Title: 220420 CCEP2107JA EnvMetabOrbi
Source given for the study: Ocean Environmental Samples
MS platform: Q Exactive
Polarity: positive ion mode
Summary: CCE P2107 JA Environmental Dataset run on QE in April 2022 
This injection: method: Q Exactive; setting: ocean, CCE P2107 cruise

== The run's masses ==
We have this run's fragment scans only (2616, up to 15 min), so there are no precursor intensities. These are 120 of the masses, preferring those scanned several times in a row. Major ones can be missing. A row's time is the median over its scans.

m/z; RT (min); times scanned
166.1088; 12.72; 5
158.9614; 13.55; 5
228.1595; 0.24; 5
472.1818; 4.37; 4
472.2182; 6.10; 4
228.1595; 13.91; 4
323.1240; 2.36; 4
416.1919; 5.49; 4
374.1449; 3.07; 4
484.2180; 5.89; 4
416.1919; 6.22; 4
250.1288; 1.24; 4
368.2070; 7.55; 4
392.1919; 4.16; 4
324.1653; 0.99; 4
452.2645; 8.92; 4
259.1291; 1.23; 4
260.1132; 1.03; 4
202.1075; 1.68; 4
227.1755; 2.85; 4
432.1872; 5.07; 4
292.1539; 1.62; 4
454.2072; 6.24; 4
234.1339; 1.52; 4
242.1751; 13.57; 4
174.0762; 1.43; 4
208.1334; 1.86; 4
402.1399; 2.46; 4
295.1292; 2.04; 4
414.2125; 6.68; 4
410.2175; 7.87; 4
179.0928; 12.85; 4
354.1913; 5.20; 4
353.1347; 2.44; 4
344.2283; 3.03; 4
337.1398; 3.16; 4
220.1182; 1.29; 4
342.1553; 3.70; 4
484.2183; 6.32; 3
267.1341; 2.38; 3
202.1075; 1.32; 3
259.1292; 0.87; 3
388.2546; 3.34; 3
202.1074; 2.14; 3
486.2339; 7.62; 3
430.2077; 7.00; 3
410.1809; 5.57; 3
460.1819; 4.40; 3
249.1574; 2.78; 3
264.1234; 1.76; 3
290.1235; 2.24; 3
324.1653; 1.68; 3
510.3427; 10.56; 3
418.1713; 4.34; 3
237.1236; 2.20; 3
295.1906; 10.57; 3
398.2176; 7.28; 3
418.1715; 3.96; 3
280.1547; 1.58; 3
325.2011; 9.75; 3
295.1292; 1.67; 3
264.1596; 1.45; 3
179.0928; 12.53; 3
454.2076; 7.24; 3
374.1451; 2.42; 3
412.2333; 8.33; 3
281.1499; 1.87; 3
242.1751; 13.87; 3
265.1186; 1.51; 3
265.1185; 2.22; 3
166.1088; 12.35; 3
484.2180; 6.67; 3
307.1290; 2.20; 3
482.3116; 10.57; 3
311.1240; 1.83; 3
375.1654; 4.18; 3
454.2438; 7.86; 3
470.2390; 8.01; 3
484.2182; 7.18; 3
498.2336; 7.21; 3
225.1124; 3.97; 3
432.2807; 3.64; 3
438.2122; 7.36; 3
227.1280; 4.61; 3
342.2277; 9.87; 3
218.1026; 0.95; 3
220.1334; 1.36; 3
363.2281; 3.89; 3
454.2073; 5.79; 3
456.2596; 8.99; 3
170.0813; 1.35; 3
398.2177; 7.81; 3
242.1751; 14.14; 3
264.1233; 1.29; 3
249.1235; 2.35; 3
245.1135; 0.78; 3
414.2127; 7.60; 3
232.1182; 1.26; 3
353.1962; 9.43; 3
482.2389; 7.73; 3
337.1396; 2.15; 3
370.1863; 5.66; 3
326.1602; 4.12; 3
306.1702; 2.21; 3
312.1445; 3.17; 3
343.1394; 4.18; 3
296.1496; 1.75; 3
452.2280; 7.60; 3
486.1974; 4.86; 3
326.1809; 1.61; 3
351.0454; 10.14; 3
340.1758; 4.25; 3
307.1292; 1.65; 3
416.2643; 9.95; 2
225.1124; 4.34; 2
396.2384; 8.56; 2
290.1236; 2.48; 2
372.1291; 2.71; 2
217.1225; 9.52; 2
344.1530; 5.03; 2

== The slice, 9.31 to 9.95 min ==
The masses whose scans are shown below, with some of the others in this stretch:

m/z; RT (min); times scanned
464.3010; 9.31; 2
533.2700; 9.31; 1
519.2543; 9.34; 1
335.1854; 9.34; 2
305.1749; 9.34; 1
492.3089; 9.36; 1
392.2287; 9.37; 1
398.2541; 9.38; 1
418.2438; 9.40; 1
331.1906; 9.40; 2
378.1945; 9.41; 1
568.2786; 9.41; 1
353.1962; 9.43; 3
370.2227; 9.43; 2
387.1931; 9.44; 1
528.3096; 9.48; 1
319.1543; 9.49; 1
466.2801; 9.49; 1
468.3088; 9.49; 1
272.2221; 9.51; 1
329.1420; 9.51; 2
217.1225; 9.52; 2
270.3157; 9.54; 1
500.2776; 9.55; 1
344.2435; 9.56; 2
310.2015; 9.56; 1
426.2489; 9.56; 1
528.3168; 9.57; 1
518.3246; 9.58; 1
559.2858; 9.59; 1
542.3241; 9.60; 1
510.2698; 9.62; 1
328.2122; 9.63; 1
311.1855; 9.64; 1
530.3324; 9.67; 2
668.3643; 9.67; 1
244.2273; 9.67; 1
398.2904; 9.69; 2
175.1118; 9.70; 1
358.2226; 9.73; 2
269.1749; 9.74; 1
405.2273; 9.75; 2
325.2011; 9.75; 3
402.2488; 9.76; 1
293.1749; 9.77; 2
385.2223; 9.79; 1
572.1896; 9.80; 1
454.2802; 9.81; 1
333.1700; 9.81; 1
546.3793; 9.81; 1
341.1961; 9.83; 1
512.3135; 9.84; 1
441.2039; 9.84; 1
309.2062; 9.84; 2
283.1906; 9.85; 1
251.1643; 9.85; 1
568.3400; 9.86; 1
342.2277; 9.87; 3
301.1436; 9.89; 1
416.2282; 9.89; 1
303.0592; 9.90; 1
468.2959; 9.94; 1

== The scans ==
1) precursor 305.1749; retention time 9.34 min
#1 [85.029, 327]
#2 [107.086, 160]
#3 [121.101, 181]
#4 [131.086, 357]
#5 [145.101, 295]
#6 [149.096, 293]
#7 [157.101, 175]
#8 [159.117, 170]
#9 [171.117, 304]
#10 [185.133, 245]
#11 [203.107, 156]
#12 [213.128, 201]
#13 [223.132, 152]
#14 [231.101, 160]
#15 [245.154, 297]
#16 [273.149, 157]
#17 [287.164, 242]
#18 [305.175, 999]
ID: The ion is C18H25O4+. (p = 1.00).
Peaks:
- m/z 305.175 C18H25O4+ (precursor)
- m/z 287.164 C18H23O3+
- m/z 273.149 C17H21O3+
- m/z 245.154 C16H21O2+
- m/z 231.101 C14H15O3+
- m/z 213.128 C15H17O+
- m/z 203.107 C13H15O2+
- m/z 185.133 C14H17+
- m/z 171.117 C13H15+
- m/z 159.117 C12H15+
- m/z 157.101 C12H13+
- m/z 149.096 C10H13O+
- m/z 145.101 C11H13+
- m/z 131.086 C10H11+
- m/z 121.101 C9H13+
- m/z 107.086 C8H11+
- m/z 85.029 C4H5O2+

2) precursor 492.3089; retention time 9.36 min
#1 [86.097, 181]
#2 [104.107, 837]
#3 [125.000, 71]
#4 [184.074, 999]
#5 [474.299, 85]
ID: lysophosphatidylcholine; LPC 16:2; C24H46NO7P; [M+H]+.
Peaks:
- m/z 474.299 C24H45NO6P+
- m/z 184.074 C5H15NO4P+
- m/z 125.000 C2H6O4P+
- m/z 104.107 C5H14NO+
- m/z 86.097 C5H12N+

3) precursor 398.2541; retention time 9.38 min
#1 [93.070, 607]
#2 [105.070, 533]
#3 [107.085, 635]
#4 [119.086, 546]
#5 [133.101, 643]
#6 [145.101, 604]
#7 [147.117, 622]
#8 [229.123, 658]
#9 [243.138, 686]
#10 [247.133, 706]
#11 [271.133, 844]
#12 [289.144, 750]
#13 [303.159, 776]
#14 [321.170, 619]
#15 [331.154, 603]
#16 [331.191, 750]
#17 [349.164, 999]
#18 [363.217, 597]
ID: Likely formula C21H32O6 ([M+NH4]+, ion C21H36NO6+). (p = 0.95).
Peaks:
- m/z 363.217 C21H31O5+
- m/z 331.191 C20H27O4+
- m/z 321.170 C18H25O5+
- m/z 303.159 C18H23O4+
- m/z 147.117 C11H15+
- m/z 145.101 C11H13+
- m/z 119.086 C9H11+
- m/z 107.085 C8H11+
- m/z 105.070 C8H9+
- m/z 93.070 C7H9+

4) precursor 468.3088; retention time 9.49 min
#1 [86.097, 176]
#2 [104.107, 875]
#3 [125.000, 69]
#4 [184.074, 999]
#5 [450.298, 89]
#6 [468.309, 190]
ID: [M+H]+ of LPC 14:0, C22H46NO7P (rule-based lipid annotation).
Peaks:
- m/z 468.309 C22H47NO7P+ (precursor)
- m/z 450.298 C22H45NO6P+
- m/z 184.074 C5H15NO4P+
- m/z 125.000 C2H6O4P+
- m/z 104.107 C5H14NO+
- m/z 86.097 C5H12N+

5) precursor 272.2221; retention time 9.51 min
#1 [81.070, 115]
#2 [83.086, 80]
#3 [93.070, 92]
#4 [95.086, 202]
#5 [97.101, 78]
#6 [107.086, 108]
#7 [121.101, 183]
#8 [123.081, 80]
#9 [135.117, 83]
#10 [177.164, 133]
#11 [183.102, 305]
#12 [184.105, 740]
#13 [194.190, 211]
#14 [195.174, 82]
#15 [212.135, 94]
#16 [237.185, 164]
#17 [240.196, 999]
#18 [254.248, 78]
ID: The ion is C15H30NO3+. (p = 1.00).
Peaks:
- m/z 240.196 C14H26NO2+
- m/z 237.185 C15H25O2+
- m/z 195.174 C13H23O+
- m/z 194.190 C13H24N+
- m/z 177.164 C13H21+
- m/z 135.117 C10H15+
- m/z 123.081 C8H11O+
- m/z 121.101 C9H13+
- m/z 107.086 C8H11+
- m/z 97.101 C7H13+
- m/z 95.086 C7H11+
- m/z 93.070 C7H9+
- m/z 83.086 C6H11+
- m/z 81.070 C6H9+

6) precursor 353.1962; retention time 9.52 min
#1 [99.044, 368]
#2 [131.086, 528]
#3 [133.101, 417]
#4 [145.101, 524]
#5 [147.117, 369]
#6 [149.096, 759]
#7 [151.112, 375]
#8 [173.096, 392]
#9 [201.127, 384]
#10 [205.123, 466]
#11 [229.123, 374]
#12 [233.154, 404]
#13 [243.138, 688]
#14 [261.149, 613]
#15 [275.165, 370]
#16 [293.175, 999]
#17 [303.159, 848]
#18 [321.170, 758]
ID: Best ion formula, uncertain: C19H29O6+. (p = 0.90).
Peaks:
- m/z 321.170 C18H25O5+
- m/z 303.159 C18H23O4+
- m/z 293.175 C17H25O4+
- m/z 275.165 C17H23O3+
- m/z 261.149 C16H21O3+
- m/z 243.138 C16H19O2+
- m/z 233.154 C15H21O2+
- m/z 205.123 C13H17O2+
- m/z 201.127 C14H17O+
- m/z 173.096 C12H13O+
- m/z 151.112 C10H15O+
- m/z 149.096 C10H13O+
- m/z 147.117 C11H15+
- m/z 145.101 C11H13+
- m/z 131.086 C10H11+
- m/z 99.044 C5H7O2+

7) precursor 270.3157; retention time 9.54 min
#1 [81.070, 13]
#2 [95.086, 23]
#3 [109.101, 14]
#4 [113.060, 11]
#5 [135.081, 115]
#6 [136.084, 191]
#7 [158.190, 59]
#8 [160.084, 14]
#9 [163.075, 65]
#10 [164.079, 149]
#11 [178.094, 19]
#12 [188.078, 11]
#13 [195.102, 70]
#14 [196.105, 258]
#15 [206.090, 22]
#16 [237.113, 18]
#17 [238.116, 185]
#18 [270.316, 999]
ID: Best ion formula, uncertain: C18H40N+. A better scan would help confirm this.

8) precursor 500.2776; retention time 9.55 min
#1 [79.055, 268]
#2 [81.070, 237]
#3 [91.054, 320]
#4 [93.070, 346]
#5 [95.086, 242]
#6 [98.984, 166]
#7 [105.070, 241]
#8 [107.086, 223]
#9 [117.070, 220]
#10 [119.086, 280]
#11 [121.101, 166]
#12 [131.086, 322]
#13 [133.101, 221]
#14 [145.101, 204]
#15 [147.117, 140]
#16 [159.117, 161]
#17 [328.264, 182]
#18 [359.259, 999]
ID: Fragments are those of a lysophosphatidylethanolamine. Mass fits LPE 20:5, C25H42NO7P, as [M+H]+.
Peaks:
- m/z 359.259 C23H35O3+
- m/z 328.264 C22H34NO+
- m/z 159.117 C12H15+
- m/z 147.117 C11H15+
- m/z 145.101 C11H13+
- m/z 131.086 C10H11+
- m/z 121.101 C9H13+
- m/z 119.086 C9H11+
- m/z 117.070 C9H9+
- m/z 107.086 C8H11+
- m/z 105.070 C8H9+
- m/z 98.984 H4O4P+
- m/z 95.086 C7H11+
- m/z 93.070 C7H9+
- m/z 91.054 C7H7+
- m/z 81.070 C6H9+
- m/z 79.055 C6H7+

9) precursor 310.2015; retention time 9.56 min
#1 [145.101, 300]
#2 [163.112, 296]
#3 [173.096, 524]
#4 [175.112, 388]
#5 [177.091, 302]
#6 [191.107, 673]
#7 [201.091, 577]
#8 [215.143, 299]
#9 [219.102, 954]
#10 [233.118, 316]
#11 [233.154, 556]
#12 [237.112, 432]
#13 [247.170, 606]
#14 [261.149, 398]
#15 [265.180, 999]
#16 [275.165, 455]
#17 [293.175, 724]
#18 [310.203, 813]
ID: Likely formula C17H24O4 ([M+NH4]+, ion C17H28NO4+). (p = 0.83).
Peaks:
- m/z 310.203 C17H28NO4+ (precursor)
- m/z 293.175 C17H25O4+
- m/z 275.165 C17H23O3+
- m/z 265.180 C16H25O3+
- m/z 261.149 C16H21O3+
- m/z 247.170 C16H23O2+
- m/z 237.112 C13H17O4+
- m/z 233.154 C15H21O2+
- m/z 233.118 C14H17O3+
- m/z 215.143 C15H19O+
- m/z 191.107 C12H15O2+
- m/z 177.091 C11H13O2+
- m/z 175.112 C12H15O+
- m/z 163.112 C11H15O+
- m/z 145.101 C11H13+

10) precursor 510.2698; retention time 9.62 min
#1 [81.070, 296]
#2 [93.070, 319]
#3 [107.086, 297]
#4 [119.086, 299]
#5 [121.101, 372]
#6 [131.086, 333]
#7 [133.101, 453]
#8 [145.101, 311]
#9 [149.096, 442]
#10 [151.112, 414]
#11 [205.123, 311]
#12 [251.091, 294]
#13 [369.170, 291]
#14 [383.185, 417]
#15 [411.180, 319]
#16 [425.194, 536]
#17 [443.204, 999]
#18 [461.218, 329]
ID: Best ion formula, uncertain: C26H40NO9+. The call may need more than this one scan. (p = 0.50).
Peaks:
- m/z 461.218 C25H33O8+
- m/z 411.180 C24H27O6+
- m/z 383.185 C23H27O5+
- m/z 251.091 C13H15O5+
- m/z 205.123 C13H17O2+
- m/z 151.112 C10H15O+
- m/z 149.096 C10H13O+
- m/z 145.101 C11H13+
- m/z 131.086 C10H11+
- m/z 121.101 C9H13+
- m/z 119.086 C9H11+
- m/z 107.086 C8H11+
- m/z 93.070 C7H9+
- m/z 81.070 C6H9+

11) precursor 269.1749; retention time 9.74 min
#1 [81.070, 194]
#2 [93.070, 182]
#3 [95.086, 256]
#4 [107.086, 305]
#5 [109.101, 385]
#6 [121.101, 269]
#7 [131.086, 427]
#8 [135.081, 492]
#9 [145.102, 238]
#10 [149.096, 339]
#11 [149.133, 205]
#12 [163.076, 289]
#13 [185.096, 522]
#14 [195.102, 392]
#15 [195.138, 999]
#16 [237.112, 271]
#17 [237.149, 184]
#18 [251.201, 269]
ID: Likely formula C15H24O4 ([M+H]+, ion C15H25O4+). (p = 0.83).
Peaks:
- m/z 237.149 C14H21O3+
- m/z 195.138 C12H19O2+
- m/z 195.102 C11H15O3+
- m/z 185.096 C13H13O+
- m/z 149.133 C11H17+
- m/z 149.096 C10H13O+
- m/z 145.102 C11H13+
- m/z 135.081 C9H11O+
- m/z 131.086 C10H11+
- m/z 121.101 C9H13+
- m/z 109.101 C8H13+
- m/z 107.086 C8H11+
- m/z 95.086 C7H11+
- m/z 93.070 C7H9+
- m/z 81.070 C6H9+

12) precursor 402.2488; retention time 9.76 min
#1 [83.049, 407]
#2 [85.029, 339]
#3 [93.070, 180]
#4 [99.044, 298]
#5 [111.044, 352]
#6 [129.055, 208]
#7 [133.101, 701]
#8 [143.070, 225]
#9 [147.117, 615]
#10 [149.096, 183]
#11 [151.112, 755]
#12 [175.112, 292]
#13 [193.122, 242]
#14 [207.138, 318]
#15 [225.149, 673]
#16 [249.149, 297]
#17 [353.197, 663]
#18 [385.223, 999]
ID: Likely formula C20H32O7 ([M+NH4]+, ion C20H36NO7+). (p = 0.99).
Peaks:
- m/z 385.223 C20H33O7+
- m/z 353.197 C19H29O6+
- m/z 225.149 C13H21O3+
- m/z 207.138 C13H19O2+
- m/z 193.122 C12H17O2+
- m/z 175.112 C12H15O+
- m/z 151.112 C10H15O+
- m/z 149.096 C10H13O+
- m/z 147.117 C11H15+
- m/z 143.070 C7H11O3+
- m/z 129.055 C6H9O3+
- m/z 111.044 C6H7O2+
- m/z 99.044 C5H7O2+
- m/z 93.070 C7H9+
- m/z 85.029 C4H5O2+
- m/z 83.049 C5H7O+

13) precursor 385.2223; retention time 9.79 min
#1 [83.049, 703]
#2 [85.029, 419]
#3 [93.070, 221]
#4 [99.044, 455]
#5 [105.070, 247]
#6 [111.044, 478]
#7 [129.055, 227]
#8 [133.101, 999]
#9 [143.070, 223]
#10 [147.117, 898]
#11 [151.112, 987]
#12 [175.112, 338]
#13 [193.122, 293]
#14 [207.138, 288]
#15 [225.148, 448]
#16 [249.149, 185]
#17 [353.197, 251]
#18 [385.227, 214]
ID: Comes out with scan 12, and together they fit one molecule, C20H32O7, as [M+NH4]+ there and [M+H]+ here. That would make the ion C20H33O7+.
Peaks:
- m/z 385.227 C20H33O7+ (precursor)
- m/z 249.149 C15H21O3+
- m/z 225.148 C13H21O3+
- m/z 207.138 C13H19O2+
- m/z 193.122 C12H17O2+
- m/z 175.112 C12H15O+
- m/z 151.112 C10H15O+
- m/z 147.117 C11H15+
- m/z 143.070 C7H11O3+
- m/z 129.055 C6H9O3+
- m/z 111.044 C6H7O2+
- m/z 105.070 C8H9+
- m/z 99.044 C5H7O2+
- m/z 93.070 C7H9+
- m/z 85.029 C4H5O2+
- m/z 83.049 C5H7O+

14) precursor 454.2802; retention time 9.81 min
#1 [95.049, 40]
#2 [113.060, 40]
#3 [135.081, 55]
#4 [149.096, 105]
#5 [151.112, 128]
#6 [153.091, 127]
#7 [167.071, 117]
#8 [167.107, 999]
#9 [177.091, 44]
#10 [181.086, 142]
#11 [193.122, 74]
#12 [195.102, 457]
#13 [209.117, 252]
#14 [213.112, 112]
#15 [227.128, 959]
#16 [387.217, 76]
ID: Likely formula C24H36O7 ([M+NH4]+, ion C24H40NO7+). (p = 0.99).
Peaks:
- m/z 387.217 C23H31O5+
- m/z 227.128 C12H19O4+
- m/z 213.112 C11H17O4+
- m/z 209.117 C12H17O3+
- m/z 195.102 C11H15O3+
- m/z 193.122 C12H17O2+
- m/z 181.086 C10H13O3+
- m/z 177.091 C11H13O2+
- m/z 167.107 C10H15O2+
- m/z 167.071 C9H11O3+
- m/z 153.091 C9H13O2+
- m/z 151.112 C10H15O+
- m/z 149.096 C10H13O+
- m/z 135.081 C9H11O+
- m/z 113.060 C6H9O2+
- m/z 95.049 C6H7O+

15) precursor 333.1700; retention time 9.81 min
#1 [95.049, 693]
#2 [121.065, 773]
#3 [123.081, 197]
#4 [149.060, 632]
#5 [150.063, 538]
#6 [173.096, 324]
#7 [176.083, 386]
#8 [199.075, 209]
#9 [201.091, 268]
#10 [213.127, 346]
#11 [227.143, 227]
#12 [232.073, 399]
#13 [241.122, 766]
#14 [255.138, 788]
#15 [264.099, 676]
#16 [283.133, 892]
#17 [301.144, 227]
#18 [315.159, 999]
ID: The ion is C19H25O5+. (p = 1.00).
Peaks:
- m/z 315.159 C19H23O4+
- m/z 301.144 C18H21O4+
- m/z 283.133 C18H19O3+
- m/z 264.099 C14H16O5+•
- m/z 255.138 C17H19O2+
- m/z 241.122 C16H17O2+
- m/z 232.073 C13H12O4+•
- m/z 227.143 C16H19O+
- m/z 213.127 C15H17O+
- m/z 201.091 C13H13O2+
- m/z 199.075 C13H11O2+
- m/z 176.083 C11H12O2+•
- m/z 173.096 C12H13O+
- m/z 149.060 C9H9O2+
- m/z 123.081 C8H11O+
- m/z 121.065 C8H9O+
- m/z 95.049 C6H7O+

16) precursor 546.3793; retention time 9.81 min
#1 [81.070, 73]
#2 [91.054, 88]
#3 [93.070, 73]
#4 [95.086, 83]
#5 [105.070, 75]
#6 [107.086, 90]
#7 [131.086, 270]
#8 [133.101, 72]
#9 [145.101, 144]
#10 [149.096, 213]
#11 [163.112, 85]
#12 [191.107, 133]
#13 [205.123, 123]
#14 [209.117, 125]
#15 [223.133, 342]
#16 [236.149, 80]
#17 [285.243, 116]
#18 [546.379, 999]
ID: Level 3: LDGTS 22:6 | C32H51NO6 | [M+H]+.
Peaks:
- m/z 546.379 C32H52NO6+ (precursor)
- m/z 285.243 C17H33O3+
- m/z 236.149 C10H22NO5+
- m/z 223.133 C13H19O3+
- m/z 209.117 C12H17O3+
- m/z 205.123 C13H17O2+
- m/z 191.107 C12H15O2+
- m/z 163.112 C11H15O+
- m/z 149.096 C10H13O+
- m/z 145.101 C11H13+
- m/z 131.086 C10H11+
- m/z 107.086 C8H11+
- m/z 105.070 C8H9+
- m/z 95.086 C7H11+
- m/z 93.070 C7H9+
- m/z 91.054 C7H7+
- m/z 81.070 C6H9+

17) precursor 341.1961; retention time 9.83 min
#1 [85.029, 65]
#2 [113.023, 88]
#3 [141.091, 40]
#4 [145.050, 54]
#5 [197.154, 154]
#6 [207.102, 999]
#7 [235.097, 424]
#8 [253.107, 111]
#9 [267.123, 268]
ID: Likely formula C18H28O6 ([M+H]+, ion C18H29O6+). (p = 0.90).
Peaks:
- m/z 267.123 C14H19O5+
- m/z 253.107 C13H17O5+
- m/z 207.102 C12H15O3+
- m/z 197.154 C12H21O2+
- m/z 145.050 C6H9O4+
- m/z 141.091 C8H13O2+
- m/z 113.023 C5H5O3+
- m/z 85.029 C4H5O2+

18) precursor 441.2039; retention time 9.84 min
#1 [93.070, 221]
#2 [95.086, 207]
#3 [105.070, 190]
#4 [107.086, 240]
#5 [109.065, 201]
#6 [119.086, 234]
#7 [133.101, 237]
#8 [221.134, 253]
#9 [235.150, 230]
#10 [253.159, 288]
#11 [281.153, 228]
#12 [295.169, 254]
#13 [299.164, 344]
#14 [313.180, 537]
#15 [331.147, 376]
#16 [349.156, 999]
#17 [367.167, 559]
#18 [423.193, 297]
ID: Best ion formula, uncertain: C24H34KO5+. This ion alone may not settle the call. (p = 0.65).
Peaks:
- m/z 423.193 C24H32KO4+
- m/z 367.167 C21H28KO3+
- m/z 349.156 C21H26KO2+
- m/z 331.147 C21H24KO+
- m/z 313.180 C20H25O3+
- m/z 299.164 C19H23O3+
- m/z 295.169 C20H23O2+
- m/z 281.153 C19H21O2+
- m/z 253.159 C18H21O+
- m/z 119.086 C9H11+
- m/z 109.065 C7H9O+
- m/z 107.086 C8H11+
- m/z 105.070 C8H9+
- m/z 95.086 C7H11+
- m/z 93.070 C7H9+

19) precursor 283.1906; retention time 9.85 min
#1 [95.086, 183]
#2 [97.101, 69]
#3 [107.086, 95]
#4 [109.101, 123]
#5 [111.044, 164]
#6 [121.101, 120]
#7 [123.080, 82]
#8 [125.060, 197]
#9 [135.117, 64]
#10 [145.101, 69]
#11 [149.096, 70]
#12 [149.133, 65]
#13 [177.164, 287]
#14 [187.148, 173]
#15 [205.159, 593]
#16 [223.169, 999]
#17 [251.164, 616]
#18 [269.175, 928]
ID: Likely formula C16H26O4 ([M+H]+, ion C16H27O4+). (p = 0.97).
Peaks:
- m/z 269.175 C15H25O4+
- m/z 251.164 C15H23O3+
- m/z 223.169 C14H23O2+
- m/z 205.159 C14H21O+
- m/z 187.148 C14H19+
- m/z 177.164 C13H21+
- m/z 149.133 C11H17+
- m/z 149.096 C10H13O+
- m/z 145.101 C11H13+
- m/z 135.117 C10H15+
- m/z 125.060 C7H9O2+
- m/z 123.080 C8H11O+
- m/z 121.101 C9H13+
- m/z 111.044 C6H7O2+
- m/z 109.101 C8H13+
- m/z 107.086 C8H11+
- m/z 97.101 C7H13+
- m/z 95.086 C7H11+

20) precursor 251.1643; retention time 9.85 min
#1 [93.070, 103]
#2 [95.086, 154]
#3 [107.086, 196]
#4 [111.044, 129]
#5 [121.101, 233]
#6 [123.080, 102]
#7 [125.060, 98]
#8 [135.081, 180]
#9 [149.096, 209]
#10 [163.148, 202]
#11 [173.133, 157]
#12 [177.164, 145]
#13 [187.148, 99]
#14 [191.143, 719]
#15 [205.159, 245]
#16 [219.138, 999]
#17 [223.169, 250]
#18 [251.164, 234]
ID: The ion is C15H23O3+. (p = 1.00).
Peaks:
- m/z 251.164 C15H23O3+ (precursor)
- m/z 223.169 C14H23O2+
- m/z 219.138 C14H19O2+
- m/z 205.159 C14H21O+
- m/z 191.143 C13H19O+
- m/z 187.148 C14H19+
- m/z 177.164 C13H21+
- m/z 173.133 C13H17+
- m/z 163.148 C12H19+
- m/z 149.096 C10H13O+
- m/z 135.081 C9H11O+
- m/z 125.060 C7H9O2+
- m/z 123.080 C8H11O+
- m/z 121.101 C9H13+
- m/z 111.044 C6H7O2+
- m/z 107.086 C8H11+
- m/z 95.086 C7H11+
- m/z 93.070 C7H9+

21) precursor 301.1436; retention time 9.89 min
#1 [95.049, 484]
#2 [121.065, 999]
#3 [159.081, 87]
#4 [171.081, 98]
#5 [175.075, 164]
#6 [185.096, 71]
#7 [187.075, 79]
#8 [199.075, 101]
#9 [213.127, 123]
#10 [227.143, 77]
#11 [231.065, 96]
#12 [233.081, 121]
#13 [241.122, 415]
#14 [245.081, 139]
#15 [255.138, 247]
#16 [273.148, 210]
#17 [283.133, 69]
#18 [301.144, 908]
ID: The ion is C18H21O4+. (p = 1.00).
Peaks:
- m/z 301.144 C18H21O4+ (precursor)
- m/z 283.133 C18H19O3+
- m/z 273.148 C17H21O3+
- m/z 255.138 C17H19O2+
- m/z 245.081 C14H13O4+
- m/z 241.122 C16H17O2+
- m/z 233.081 C13H13O4+
- m/z 231.065 C13H11O4+
- m/z 227.143 C16H19O+
- m/z 213.127 C15H17O+
- m/z 199.075 C13H11O2+
- m/z 187.075 C12H11O2+
- m/z 185.096 C13H13O+
- m/z 175.075 C11H11O2+
- m/z 171.081 C12H11O+
- m/z 159.081 C11H11O+
- m/z 121.065 C8H9O+
- m/z 95.049 C6H7O+

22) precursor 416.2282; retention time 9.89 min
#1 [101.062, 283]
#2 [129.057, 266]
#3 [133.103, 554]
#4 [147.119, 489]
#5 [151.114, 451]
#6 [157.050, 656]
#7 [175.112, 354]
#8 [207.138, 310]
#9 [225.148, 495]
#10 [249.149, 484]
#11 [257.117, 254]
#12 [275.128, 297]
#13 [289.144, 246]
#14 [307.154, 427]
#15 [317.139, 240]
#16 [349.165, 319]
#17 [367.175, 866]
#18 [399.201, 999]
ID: The ion is C20H34NO8+. (p = 1.00).
Peaks:
- m/z 399.201 C20H31O8+
- m/z 367.175 C19H27O7+
- m/z 349.165 C19H25O6+
- m/z 317.139 C18H21O5+
- m/z 307.154 C17H23O5+
- m/z 289.144 C17H21O4+
- m/z 249.149 C15H21O3+
- m/z 225.148 C13H21O3+
- m/z 207.138 C13H19O2+
- m/z 175.112 C12H15O+
- m/z 157.050 C7H9O4+

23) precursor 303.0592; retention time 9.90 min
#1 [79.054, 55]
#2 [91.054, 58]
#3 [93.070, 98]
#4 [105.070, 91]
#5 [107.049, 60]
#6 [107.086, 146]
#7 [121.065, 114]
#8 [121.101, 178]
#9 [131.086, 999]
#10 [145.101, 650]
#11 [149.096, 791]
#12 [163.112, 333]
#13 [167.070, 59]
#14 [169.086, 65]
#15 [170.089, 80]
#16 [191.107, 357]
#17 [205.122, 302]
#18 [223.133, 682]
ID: Likely formula C13H19BrO3 ([M+H]+, ion C13H20BrO3+). (p = 0.91).
Peaks:
- m/z 223.133 C13H19O3+
- m/z 205.122 C13H17O2+
- m/z 191.107 C12H15O2+
- m/z 169.086 C9H13O3+
- m/z 167.070 C9H11O3+
- m/z 163.112 C11H15O+
- m/z 149.096 C10H13O+
- m/z 145.101 C11H13+
- m/z 131.086 C10H11+
- m/z 121.101 C9H13+
- m/z 121.065 C8H9O+
- m/z 107.086 C8H11+
- m/z 107.049 C7H7O+
- m/z 105.070 C8H9+
- m/z 93.070 C7H9+
- m/z 91.054 C7H7+
- m/z 79.054 C6H7+

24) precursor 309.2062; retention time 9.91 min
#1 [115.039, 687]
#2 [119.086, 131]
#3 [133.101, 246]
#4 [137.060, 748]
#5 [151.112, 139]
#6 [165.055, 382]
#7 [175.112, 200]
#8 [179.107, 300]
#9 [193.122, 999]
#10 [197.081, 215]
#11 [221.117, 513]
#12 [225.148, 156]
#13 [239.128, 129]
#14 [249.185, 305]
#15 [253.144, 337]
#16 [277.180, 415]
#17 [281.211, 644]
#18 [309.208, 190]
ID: The ion is C18H29O4+. (p = 1.00).
Peaks:
- m/z 309.208 C18H29O4+ (precursor)
- m/z 281.211 C17H29O3+
- m/z 277.180 C17H25O3+
- m/z 253.144 C14H21O4+
- m/z 249.185 C16H25O2+
- m/z 239.128 C13H19O4+
- m/z 225.148 C13H21O3+
- m/z 221.117 C13H17O3+
- m/z 197.081 C10H13O4+
- m/z 193.122 C12H17O2+
- m/z 179.107 C11H15O2+
- m/z 175.112 C12H15O+
- m/z 165.055 C9H9O3+
- m/z 151.112 C10H15O+
- m/z 137.060 C8H9O2+
- m/z 119.086 C9H11+
- m/z 115.039 C5H7O3+

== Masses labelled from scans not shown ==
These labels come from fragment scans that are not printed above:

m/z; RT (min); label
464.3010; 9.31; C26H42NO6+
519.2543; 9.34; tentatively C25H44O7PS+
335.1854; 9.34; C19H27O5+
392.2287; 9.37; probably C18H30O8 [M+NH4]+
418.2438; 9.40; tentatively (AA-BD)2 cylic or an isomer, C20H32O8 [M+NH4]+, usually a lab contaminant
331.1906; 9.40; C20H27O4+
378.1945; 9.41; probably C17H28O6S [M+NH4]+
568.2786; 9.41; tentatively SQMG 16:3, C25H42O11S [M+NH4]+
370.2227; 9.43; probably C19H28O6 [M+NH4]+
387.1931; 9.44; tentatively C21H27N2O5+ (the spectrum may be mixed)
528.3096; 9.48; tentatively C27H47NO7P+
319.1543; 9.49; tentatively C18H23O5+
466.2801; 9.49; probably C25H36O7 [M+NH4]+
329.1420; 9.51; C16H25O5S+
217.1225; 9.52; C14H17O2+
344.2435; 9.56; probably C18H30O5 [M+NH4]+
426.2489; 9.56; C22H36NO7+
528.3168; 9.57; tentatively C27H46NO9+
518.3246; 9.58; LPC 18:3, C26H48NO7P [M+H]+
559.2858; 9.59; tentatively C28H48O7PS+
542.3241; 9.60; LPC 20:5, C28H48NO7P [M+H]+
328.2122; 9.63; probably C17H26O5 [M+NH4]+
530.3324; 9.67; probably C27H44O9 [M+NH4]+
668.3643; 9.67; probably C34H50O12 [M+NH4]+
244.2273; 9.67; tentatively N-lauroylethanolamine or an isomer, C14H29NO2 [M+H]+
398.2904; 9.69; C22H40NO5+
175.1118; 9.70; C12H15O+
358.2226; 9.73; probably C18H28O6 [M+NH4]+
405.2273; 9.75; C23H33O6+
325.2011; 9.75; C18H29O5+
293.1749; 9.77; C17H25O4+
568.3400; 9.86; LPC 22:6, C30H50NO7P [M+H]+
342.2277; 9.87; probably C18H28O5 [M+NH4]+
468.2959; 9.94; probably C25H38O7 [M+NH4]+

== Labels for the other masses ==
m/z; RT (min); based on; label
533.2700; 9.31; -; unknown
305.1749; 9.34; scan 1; C18H25O4+
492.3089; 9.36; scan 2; LPC 16:2, C24H46NO7P [M+H]+
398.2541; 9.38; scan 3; probably C21H32O6 [M+NH4]+
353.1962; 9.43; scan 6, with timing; probably [M+H]+ of the molecule that gives 370.2227 (C19H28O6)
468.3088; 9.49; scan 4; LPC 14:0, C22H46NO7P [M+H]+
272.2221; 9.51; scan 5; C15H30NO3+
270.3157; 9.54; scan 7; tentatively C18H40N+
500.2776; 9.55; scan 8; LPE 20:5, C25H42NO7P [M+H]+
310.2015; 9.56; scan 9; probably C17H24O4 [M+NH4]+
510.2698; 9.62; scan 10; tentatively C26H40NO9+
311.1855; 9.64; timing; probably [M+H]+ of the molecule that gives 328.2122 (C17H26O5)
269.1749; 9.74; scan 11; probably C15H24O4 [M+H]+
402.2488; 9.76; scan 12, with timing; probably [M+NH4]+ of the molecule that gives 385.2223 (C20H32O7)
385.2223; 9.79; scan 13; probably C20H32O7 [M+H]+
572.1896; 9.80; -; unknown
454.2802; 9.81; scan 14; probably C24H36O7 [M+NH4]+
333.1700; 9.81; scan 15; C19H25O5+
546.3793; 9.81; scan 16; LDGTS 22:6, C32H51NO6 [M+H]+
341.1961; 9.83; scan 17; probably C18H28O6 [M+H]+
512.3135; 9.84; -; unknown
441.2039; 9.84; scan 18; tentatively C24H34KO5+
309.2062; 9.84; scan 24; C18H29O4+
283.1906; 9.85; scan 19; probably C16H26O4 [M+H]+
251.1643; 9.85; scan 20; C15H23O3+
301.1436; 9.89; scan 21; C18H21O4+
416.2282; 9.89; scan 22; C20H34NO8+
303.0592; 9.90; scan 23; probably C13H19BrO3 [M+H]+

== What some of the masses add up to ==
- At 9.43 min, 2 masses probably come from one molecule, C19H28O6: 370.2227 [M+NH4]+ and 353.1962 [M+H]+.
- At 9.63 min, 2 masses probably come from one molecule, C17H26O5: 328.2122 [M+NH4]+ and 311.1855 [M+H]+.
- At 9.79 min, 2 masses probably come from one molecule, C20H32O7: 385.2223 [M+H]+ and 402.2488 [M+NH4]+.